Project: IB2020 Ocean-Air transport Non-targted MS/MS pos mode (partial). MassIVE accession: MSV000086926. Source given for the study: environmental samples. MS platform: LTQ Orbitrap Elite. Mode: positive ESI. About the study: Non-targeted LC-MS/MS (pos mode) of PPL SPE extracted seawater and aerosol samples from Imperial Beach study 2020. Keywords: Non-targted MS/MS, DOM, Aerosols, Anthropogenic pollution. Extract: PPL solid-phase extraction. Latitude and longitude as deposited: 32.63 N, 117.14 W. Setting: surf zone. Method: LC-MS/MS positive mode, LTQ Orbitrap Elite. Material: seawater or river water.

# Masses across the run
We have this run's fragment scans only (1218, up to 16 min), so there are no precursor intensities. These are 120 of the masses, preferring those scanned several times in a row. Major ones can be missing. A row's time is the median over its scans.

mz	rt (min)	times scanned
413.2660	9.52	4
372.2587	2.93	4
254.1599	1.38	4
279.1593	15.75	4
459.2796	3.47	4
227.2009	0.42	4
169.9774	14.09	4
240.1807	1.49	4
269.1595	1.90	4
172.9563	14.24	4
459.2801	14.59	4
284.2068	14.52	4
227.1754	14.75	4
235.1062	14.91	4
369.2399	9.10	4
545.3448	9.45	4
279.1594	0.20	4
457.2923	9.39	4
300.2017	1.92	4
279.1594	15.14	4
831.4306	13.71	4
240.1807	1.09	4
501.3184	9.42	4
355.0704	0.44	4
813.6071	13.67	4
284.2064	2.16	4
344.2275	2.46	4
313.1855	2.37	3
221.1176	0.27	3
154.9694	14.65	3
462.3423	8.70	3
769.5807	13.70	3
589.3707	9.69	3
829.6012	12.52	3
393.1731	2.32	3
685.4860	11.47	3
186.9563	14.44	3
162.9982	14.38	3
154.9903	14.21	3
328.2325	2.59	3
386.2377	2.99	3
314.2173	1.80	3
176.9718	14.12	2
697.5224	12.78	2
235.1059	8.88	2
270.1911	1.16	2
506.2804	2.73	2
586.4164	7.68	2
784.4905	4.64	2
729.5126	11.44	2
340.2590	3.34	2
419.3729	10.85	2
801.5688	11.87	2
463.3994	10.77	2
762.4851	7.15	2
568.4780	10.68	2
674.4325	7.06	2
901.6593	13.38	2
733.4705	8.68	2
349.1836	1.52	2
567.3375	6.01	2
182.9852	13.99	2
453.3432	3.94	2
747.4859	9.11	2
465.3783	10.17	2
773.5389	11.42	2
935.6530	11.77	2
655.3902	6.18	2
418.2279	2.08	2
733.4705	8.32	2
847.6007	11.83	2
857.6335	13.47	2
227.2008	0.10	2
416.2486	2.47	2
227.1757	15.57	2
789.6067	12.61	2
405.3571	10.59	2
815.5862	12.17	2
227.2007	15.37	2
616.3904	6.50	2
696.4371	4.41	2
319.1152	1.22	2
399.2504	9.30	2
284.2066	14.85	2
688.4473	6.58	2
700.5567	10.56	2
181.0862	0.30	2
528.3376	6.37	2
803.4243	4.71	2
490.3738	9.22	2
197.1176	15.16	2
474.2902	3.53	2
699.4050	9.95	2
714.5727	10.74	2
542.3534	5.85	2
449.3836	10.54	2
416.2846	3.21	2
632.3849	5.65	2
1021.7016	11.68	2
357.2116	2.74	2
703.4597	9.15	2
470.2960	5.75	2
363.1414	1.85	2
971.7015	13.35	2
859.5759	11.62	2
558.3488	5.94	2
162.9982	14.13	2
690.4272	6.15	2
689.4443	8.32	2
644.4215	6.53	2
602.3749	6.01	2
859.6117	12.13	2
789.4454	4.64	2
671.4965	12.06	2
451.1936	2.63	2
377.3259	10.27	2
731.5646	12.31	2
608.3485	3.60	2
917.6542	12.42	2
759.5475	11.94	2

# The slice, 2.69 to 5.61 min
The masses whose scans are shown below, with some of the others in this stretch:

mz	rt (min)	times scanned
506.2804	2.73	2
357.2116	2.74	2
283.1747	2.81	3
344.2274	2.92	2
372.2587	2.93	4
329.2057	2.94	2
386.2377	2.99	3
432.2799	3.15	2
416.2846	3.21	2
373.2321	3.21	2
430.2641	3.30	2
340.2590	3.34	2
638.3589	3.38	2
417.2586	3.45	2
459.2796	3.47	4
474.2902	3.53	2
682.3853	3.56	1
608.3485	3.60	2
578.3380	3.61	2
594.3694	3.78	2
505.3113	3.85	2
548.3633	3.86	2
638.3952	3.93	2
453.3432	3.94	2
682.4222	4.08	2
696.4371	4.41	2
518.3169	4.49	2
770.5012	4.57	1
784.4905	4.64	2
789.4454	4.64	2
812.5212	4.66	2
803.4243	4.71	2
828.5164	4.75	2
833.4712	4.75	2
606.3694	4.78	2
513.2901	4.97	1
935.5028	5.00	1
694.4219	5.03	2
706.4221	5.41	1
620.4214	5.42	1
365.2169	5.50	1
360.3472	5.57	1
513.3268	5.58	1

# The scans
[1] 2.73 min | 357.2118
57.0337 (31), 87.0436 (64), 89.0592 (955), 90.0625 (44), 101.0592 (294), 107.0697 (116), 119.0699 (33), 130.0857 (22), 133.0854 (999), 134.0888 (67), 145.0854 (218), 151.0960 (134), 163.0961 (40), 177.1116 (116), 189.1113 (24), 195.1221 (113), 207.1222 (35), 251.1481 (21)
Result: Ion C15H33O9+, likely [M+H]+ of C15H32O9; structure open. (p = 1.00). Likely class: Glycerolipids.
Chance of each structure for C15H32O9 [M+H]+: 0.10 1,3-bis[2-[2-(2-hydroxyethoxy)ethoxy]ethoxy]propan-2-ol, OCCOCCOCCOCC(O)COCCOCCOCCO; 0.07 OCCOCCOCCOCCOCC(O)COCCOCCO (in silico); 0.83 not listed
Annotated peaks: 195.1221 C8H19O5+; 177.1116 C8H17O4+; 151.0960 C6H15O4+; 145.0854 C7H13O3+; 107.0697 C4H11O3+; 101.0592 C5H9O2+; 89.0592 C4H9O2+; 87.0436 C4H7O2+

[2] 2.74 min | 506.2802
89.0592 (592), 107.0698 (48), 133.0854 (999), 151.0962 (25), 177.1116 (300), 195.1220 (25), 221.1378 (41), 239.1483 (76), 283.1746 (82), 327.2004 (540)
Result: Ion C20H44NO13+, likely [M+NH4]+ of C20H40O13; structure open. (p = 0.96). Likely class: Organooxygen compounds.
Chance of each structure for C20H40O13 [M+NH4]+: 0.20 OCCOCCOCCOCCOCCOCCOCCOC1OC(CO)C(O)C(O)C1O (in silico); 0.80 not listed
Annotated peaks: 327.2004 C14H31O8+; 283.1746 C12H27O7+; 239.1483 C10H23O6+; 221.1378 C10H21O5+; 177.1116 C8H17O4+; 107.0698 C4H11O3+; 89.0592 C4H9O2+

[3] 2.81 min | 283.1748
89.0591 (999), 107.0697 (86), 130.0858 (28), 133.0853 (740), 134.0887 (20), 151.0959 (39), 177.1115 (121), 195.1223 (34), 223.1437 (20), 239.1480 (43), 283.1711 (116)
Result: Level 2: Hexaethylene glycol | C12H26O7 | [M+H]+ | OCCOCCOCCOCCOCCOCCO Stereochemistry is not determined.
Annotated peaks: 283.1711 C12H27O7+ precursor; 239.1480 C10H23O6+; 195.1223 C8H19O5+ (*OCCOCCOCCOCCO); 177.1115 C8H17O4+ (*CCOCCOCCOCCO); 151.0959 C6H15O4+ (*OCCOCCOCCO); 89.0591 C4H9O2+ (*CCOCCO)

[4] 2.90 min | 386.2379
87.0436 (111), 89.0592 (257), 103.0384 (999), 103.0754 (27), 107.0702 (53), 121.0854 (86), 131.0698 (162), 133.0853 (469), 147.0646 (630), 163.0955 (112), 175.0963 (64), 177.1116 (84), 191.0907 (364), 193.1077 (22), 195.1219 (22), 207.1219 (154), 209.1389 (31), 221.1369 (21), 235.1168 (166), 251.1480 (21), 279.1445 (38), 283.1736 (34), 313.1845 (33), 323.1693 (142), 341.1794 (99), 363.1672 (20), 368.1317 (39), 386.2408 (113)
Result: Ion C16H36NO9+, likely [M+NH4]+ of C16H32O9; structure open. (p = 0.95).
Chance of each structure for C16H32O9 [M+NH4]+: 0.14 CCOC(=O)COCCOCCOCCOCCOCCOCCO; 0.86 not listed
Annotated peaks: 386.2408 C16H36NO9+ precursor; 341.1794 C14H29O9+; 323.1693 C14H27O8+; 207.1219 C9H19O5+; 191.0907 C8H15O5+; 177.1116 C8H17O4+; 175.0963 C8H15O4+; 163.0955 C7H15O4+; 147.0646 C6H11O4+; 131.0698 C6H11O3+; 121.0854 C5H13O3+; 107.0702 C4H11O3+; 103.0384 C4H7O3+; 89.0592 C4H9O2+; 87.0436 C4H7O2+

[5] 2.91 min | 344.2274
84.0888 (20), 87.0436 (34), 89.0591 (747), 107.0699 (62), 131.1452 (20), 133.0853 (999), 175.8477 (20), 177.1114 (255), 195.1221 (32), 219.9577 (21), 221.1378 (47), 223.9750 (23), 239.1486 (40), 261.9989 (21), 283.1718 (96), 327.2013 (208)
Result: Best structure, with high confidence: heptaethylene glycol, OCCOCCOCCOCCOCCOCCOCCO (C14H30O8, [M+NH4]+). (p = 0.95). Likely class: Organooxygen compounds.
Chance of each structure for C14H30O8 [M+NH4]+: 0.95 heptaethylene glycol, OCCOCCOCCOCCOCCOCCOCCO; 0.05 not listed
Annotated peaks: 327.2013 C14H31O8+; 177.1114 C8H17O4+ (*CCOCCOCCOCCO); 107.0699 C4H11O3+ (*OCCOCCO); 89.0591 C4H9O2+ (*CCOCCO)

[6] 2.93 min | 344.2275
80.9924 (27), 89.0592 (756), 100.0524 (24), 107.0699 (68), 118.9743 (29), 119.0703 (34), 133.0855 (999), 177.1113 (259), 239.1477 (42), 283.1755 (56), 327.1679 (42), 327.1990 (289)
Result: Best structure, with high confidence: heptaethylene glycol, OCCOCCOCCOCCOCCOCCOCCO (C14H30O8, [M+NH4]+). (p = 0.95). Likely class: Organooxygen compounds.
Chance of each structure for C14H30O8 [M+NH4]+: 0.95 heptaethylene glycol, OCCOCCOCCOCCOCCOCCOCCO; 0.05 not listed
Annotated peaks: 327.1990 C14H31O8+; 239.1477 C10H23O6+ (*OCCOCCOCCOCCOCCO); 177.1113 C8H17O4+ (*CCOCCOCCOCCO); 107.0699 C4H11O3+ (*OCCOCCO); 89.0592 C4H9O2+ (*CCOCCO)

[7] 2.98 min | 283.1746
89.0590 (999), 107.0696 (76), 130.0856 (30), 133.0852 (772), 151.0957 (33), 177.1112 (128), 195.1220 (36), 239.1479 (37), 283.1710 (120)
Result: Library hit: Hexaethylene glycol; C12H26O7; [M+H]+; OCCOCCOCCOCCOCCOCCO. Belongs to Organic oxygen compounds > Organooxygen compounds.
Annotated peaks: 283.1710 C12H27O7+ precursor; 239.1479 C10H23O6+; 195.1220 C8H19O5+ (*OCCOCCOCCOCCO); 177.1112 C8H17O4+ (*CCOCCOCCOCCO); 151.0957 C6H15O4+ (*OCCOCCOCCO); 89.0590 C4H9O2+ (*CCOCCO)

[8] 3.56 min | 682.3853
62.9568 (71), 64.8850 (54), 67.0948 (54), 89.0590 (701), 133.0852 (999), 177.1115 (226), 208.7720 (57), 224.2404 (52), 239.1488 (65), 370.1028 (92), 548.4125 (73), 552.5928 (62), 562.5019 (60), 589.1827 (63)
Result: Ion C28H60NO17+, likely [M+NH4]+ of C28H56O17; structure open. (p = 0.89).
Chance of each structure for C28H56O17 [M+NH4]+: 0.16 OCCOCCOCCOCCOCCOCCOCCOCCOCCOCCOCCOC1OC(CO)C(O)C(O)C1O (in silico); 0.84 not listed
Annotated peaks: 239.1488 C10H23O6+; 177.1115 C8H17O4+; 89.0590 C4H9O2+

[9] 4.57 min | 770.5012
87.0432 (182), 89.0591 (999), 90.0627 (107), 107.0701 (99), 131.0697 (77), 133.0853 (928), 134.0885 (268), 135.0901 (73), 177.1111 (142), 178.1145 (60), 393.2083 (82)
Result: Ion C34H74NO17+, likely [M+NH4]+ of C34H70O17; structure open. What was isolated is the M+2 isotope of that ion. (p = 0.77)

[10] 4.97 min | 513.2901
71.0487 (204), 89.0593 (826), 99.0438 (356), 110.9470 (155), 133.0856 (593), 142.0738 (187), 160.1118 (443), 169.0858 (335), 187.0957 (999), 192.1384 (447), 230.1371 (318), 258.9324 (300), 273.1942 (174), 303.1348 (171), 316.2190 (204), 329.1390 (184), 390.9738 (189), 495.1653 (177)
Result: Best ion formula, uncertain: C23H45O12+. Another ion of the same compound would help confirm this. (p = 0.88).
Annotated peaks: 187.0957 C9H15O4+; 169.0858 C9H13O3+; 99.0438 C5H7O2+; 89.0593 C4H9O2+; 71.0487 C4H7O+

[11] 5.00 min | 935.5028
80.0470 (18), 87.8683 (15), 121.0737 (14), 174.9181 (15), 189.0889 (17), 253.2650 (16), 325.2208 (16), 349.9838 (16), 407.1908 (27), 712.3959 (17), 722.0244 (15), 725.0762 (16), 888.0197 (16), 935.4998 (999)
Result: Best ion formula, uncertain: C40H80NaO22+. Another ion of the same compound would help confirm this.

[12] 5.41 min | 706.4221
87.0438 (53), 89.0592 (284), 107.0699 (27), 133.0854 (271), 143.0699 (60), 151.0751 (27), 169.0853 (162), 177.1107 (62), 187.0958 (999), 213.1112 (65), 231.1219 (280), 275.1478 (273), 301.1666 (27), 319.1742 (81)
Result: Ion C31H64NO16+, likely [M+NH4]+ of C31H60O16; structure open. (p = 0.89).
Chance of each structure for C31H60O16 [M+NH4]+: 0.12 O=C(O)CCCCCC(=O)OCCOCCOCCOCCOCCOCCOCCOCCOCCOCCOCCOCCO (in silico); 0.04 O=C(CCCCCC(=O)OCCOCCOCCOCCOCCOCCO)OCCOCCOCCOCCOCCOCCO (in silico); 0.84 not listed
Annotated peaks: 319.1742 C15H27O7+; 275.1478 C13H23O6+; 231.1219 C11H19O5+; 213.1112 C11H17O4+; 187.0958 C9H15O4+; 177.1107 C8H17O4+; 169.0853 C9H13O3+; 143.0699 C7H11O3+; 89.0592 C4H9O2+; 87.0438 C4H7O2+

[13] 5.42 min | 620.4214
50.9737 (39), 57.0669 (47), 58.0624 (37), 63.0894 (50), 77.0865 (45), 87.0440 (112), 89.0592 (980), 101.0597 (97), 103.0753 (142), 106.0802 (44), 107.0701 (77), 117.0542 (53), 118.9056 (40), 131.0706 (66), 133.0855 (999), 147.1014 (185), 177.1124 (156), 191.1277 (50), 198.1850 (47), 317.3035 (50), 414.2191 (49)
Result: Ion C28H62NO13+, likely [M+NH4]+ of C28H58O13; structure open. (p = 0.95). Likely class: Organooxygen compounds.
Annotated peaks: 317.3035 C19H41O3+; 198.1850 C12H24NO+; 191.1277 C9H19O4+; 147.1014 C7H15O3+; 131.0706 C6H11O3+; 117.0542 C5H9O3+; 107.0701 C4H11O3+; 103.0753 C5H11O2+; 101.0597 C5H9O2+; 89.0592 C4H9O2+; 87.0440 C4H7O2+

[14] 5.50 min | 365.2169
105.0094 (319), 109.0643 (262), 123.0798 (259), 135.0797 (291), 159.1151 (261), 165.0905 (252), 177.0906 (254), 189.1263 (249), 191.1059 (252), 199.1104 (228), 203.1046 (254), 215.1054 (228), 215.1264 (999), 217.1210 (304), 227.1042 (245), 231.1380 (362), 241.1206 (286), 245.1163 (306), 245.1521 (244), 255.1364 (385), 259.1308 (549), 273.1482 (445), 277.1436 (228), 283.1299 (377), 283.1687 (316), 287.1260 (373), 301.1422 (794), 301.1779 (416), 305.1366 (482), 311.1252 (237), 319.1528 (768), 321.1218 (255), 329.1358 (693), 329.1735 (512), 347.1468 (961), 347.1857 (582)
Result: Ion formula C17H33O8+; adduct and structure open. Another ion of the same compound would help confirm this.

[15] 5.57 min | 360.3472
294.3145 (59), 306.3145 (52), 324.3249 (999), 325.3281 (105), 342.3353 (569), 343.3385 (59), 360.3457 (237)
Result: Ion C21H46NO3+, likely [M+H]+ of C21H45NO3; structure open. (p = 0.98).
Annotated peaks: 360.3457 C21H46NO3+ precursor; 342.3353 C21H44NO2+; 324.3249 C21H42NO+; 306.3145 C21H40N+; 294.3145 C20H40N+

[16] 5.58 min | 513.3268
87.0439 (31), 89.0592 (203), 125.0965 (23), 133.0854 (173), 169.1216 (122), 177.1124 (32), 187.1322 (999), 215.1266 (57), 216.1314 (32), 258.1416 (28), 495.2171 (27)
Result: Ion formula C24H49O11+; adduct and structure open. (p = 0.95). Likely class: Fatty Acyls.
Annotated peaks: 215.1266 C11H19O4+; 187.1322 C10H19O3+; 169.1216 C10H17O2+; 89.0592 C4H9O2+

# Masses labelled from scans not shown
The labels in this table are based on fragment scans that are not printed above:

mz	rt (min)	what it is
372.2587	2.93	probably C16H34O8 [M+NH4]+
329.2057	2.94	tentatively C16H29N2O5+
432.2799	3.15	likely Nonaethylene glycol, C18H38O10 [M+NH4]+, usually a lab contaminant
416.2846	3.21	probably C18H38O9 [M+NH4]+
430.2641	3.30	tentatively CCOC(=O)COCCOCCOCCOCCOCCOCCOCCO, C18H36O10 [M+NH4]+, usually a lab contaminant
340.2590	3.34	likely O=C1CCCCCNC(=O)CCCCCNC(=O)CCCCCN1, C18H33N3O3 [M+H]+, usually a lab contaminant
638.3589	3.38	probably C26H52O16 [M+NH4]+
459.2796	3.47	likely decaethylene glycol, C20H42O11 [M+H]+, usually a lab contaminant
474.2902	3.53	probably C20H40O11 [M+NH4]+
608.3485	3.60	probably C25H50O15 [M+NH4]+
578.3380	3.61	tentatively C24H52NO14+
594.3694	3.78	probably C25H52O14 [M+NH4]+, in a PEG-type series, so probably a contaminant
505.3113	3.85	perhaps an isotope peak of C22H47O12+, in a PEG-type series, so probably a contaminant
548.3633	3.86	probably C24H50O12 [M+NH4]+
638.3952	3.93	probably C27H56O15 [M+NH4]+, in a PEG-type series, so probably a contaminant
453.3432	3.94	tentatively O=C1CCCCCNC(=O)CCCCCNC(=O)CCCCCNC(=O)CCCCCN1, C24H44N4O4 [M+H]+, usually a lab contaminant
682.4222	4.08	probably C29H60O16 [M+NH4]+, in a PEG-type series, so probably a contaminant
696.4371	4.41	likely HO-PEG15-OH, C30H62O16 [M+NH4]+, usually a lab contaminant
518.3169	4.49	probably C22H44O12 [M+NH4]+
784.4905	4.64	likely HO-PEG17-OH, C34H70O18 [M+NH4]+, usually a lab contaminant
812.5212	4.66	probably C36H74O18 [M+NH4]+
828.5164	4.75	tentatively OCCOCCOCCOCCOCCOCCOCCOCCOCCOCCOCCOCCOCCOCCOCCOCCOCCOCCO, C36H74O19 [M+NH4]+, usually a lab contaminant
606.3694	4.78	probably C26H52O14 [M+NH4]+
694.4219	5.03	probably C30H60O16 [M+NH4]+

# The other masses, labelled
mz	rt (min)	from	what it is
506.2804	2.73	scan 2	probably C20H40O13 [M+NH4]+
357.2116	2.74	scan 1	probably C15H32O9 [M+H]+
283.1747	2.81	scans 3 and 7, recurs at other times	putatively Hexaethylene glycol, C12H26O7 [M+H]+, usually a lab contaminant (perhaps background, or a peak's tail)
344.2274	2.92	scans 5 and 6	heptaethylene glycol, C14H30O8 [M+NH4]+, usually a lab contaminant
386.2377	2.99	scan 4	probably C16H32O9 [M+NH4]+
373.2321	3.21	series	probably a PEG-type polymer or detergent, in a series with steps of C2H4O
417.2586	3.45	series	probably a PEG-type polymer or detergent, in a series with steps of C2H4O
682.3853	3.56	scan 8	probably C28H56O17 [M+NH4]+
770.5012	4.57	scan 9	perhaps an isotope peak of C34H74NO17+
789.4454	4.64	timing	probably [M+Na]+ of the molecule that gives 784.4905 (likely HO-PEG17-OH), usually a lab contaminant
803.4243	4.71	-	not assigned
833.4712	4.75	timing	probably [M+Na]+ of the molecule that gives 828.5164 (C36H74O19), usually a lab contaminant
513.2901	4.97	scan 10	tentatively C23H45O12+
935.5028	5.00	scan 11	tentatively C40H80NaO22+
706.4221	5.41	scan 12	probably C31H60O16 [M+NH4]+
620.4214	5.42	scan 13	probably C28H58O13 [M+NH4]+
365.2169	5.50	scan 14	probably C17H33O8+
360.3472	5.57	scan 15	probably C21H45NO3 [M+H]+
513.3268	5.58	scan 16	C24H49O11+

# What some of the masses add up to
- At 4.64 min, 2 masses probably come from one molecule, likely HO-PEG17-OH (C34H70O18), usually a lab contaminant: 784.4905 [M+NH4]+ and 789.4454 [M+Na]+.
- At 4.75 min, 2 masses probably come from one molecule, tentatively OCCOCCOCCOCCOCCOCCOCCOCCOCCOCCOCCOCCOCCOCCOCCOCCOCCOCCO (C36H74O19), usually a lab contaminant: 828.5164 [M+NH4]+ and 833.4712 [M+Na]+.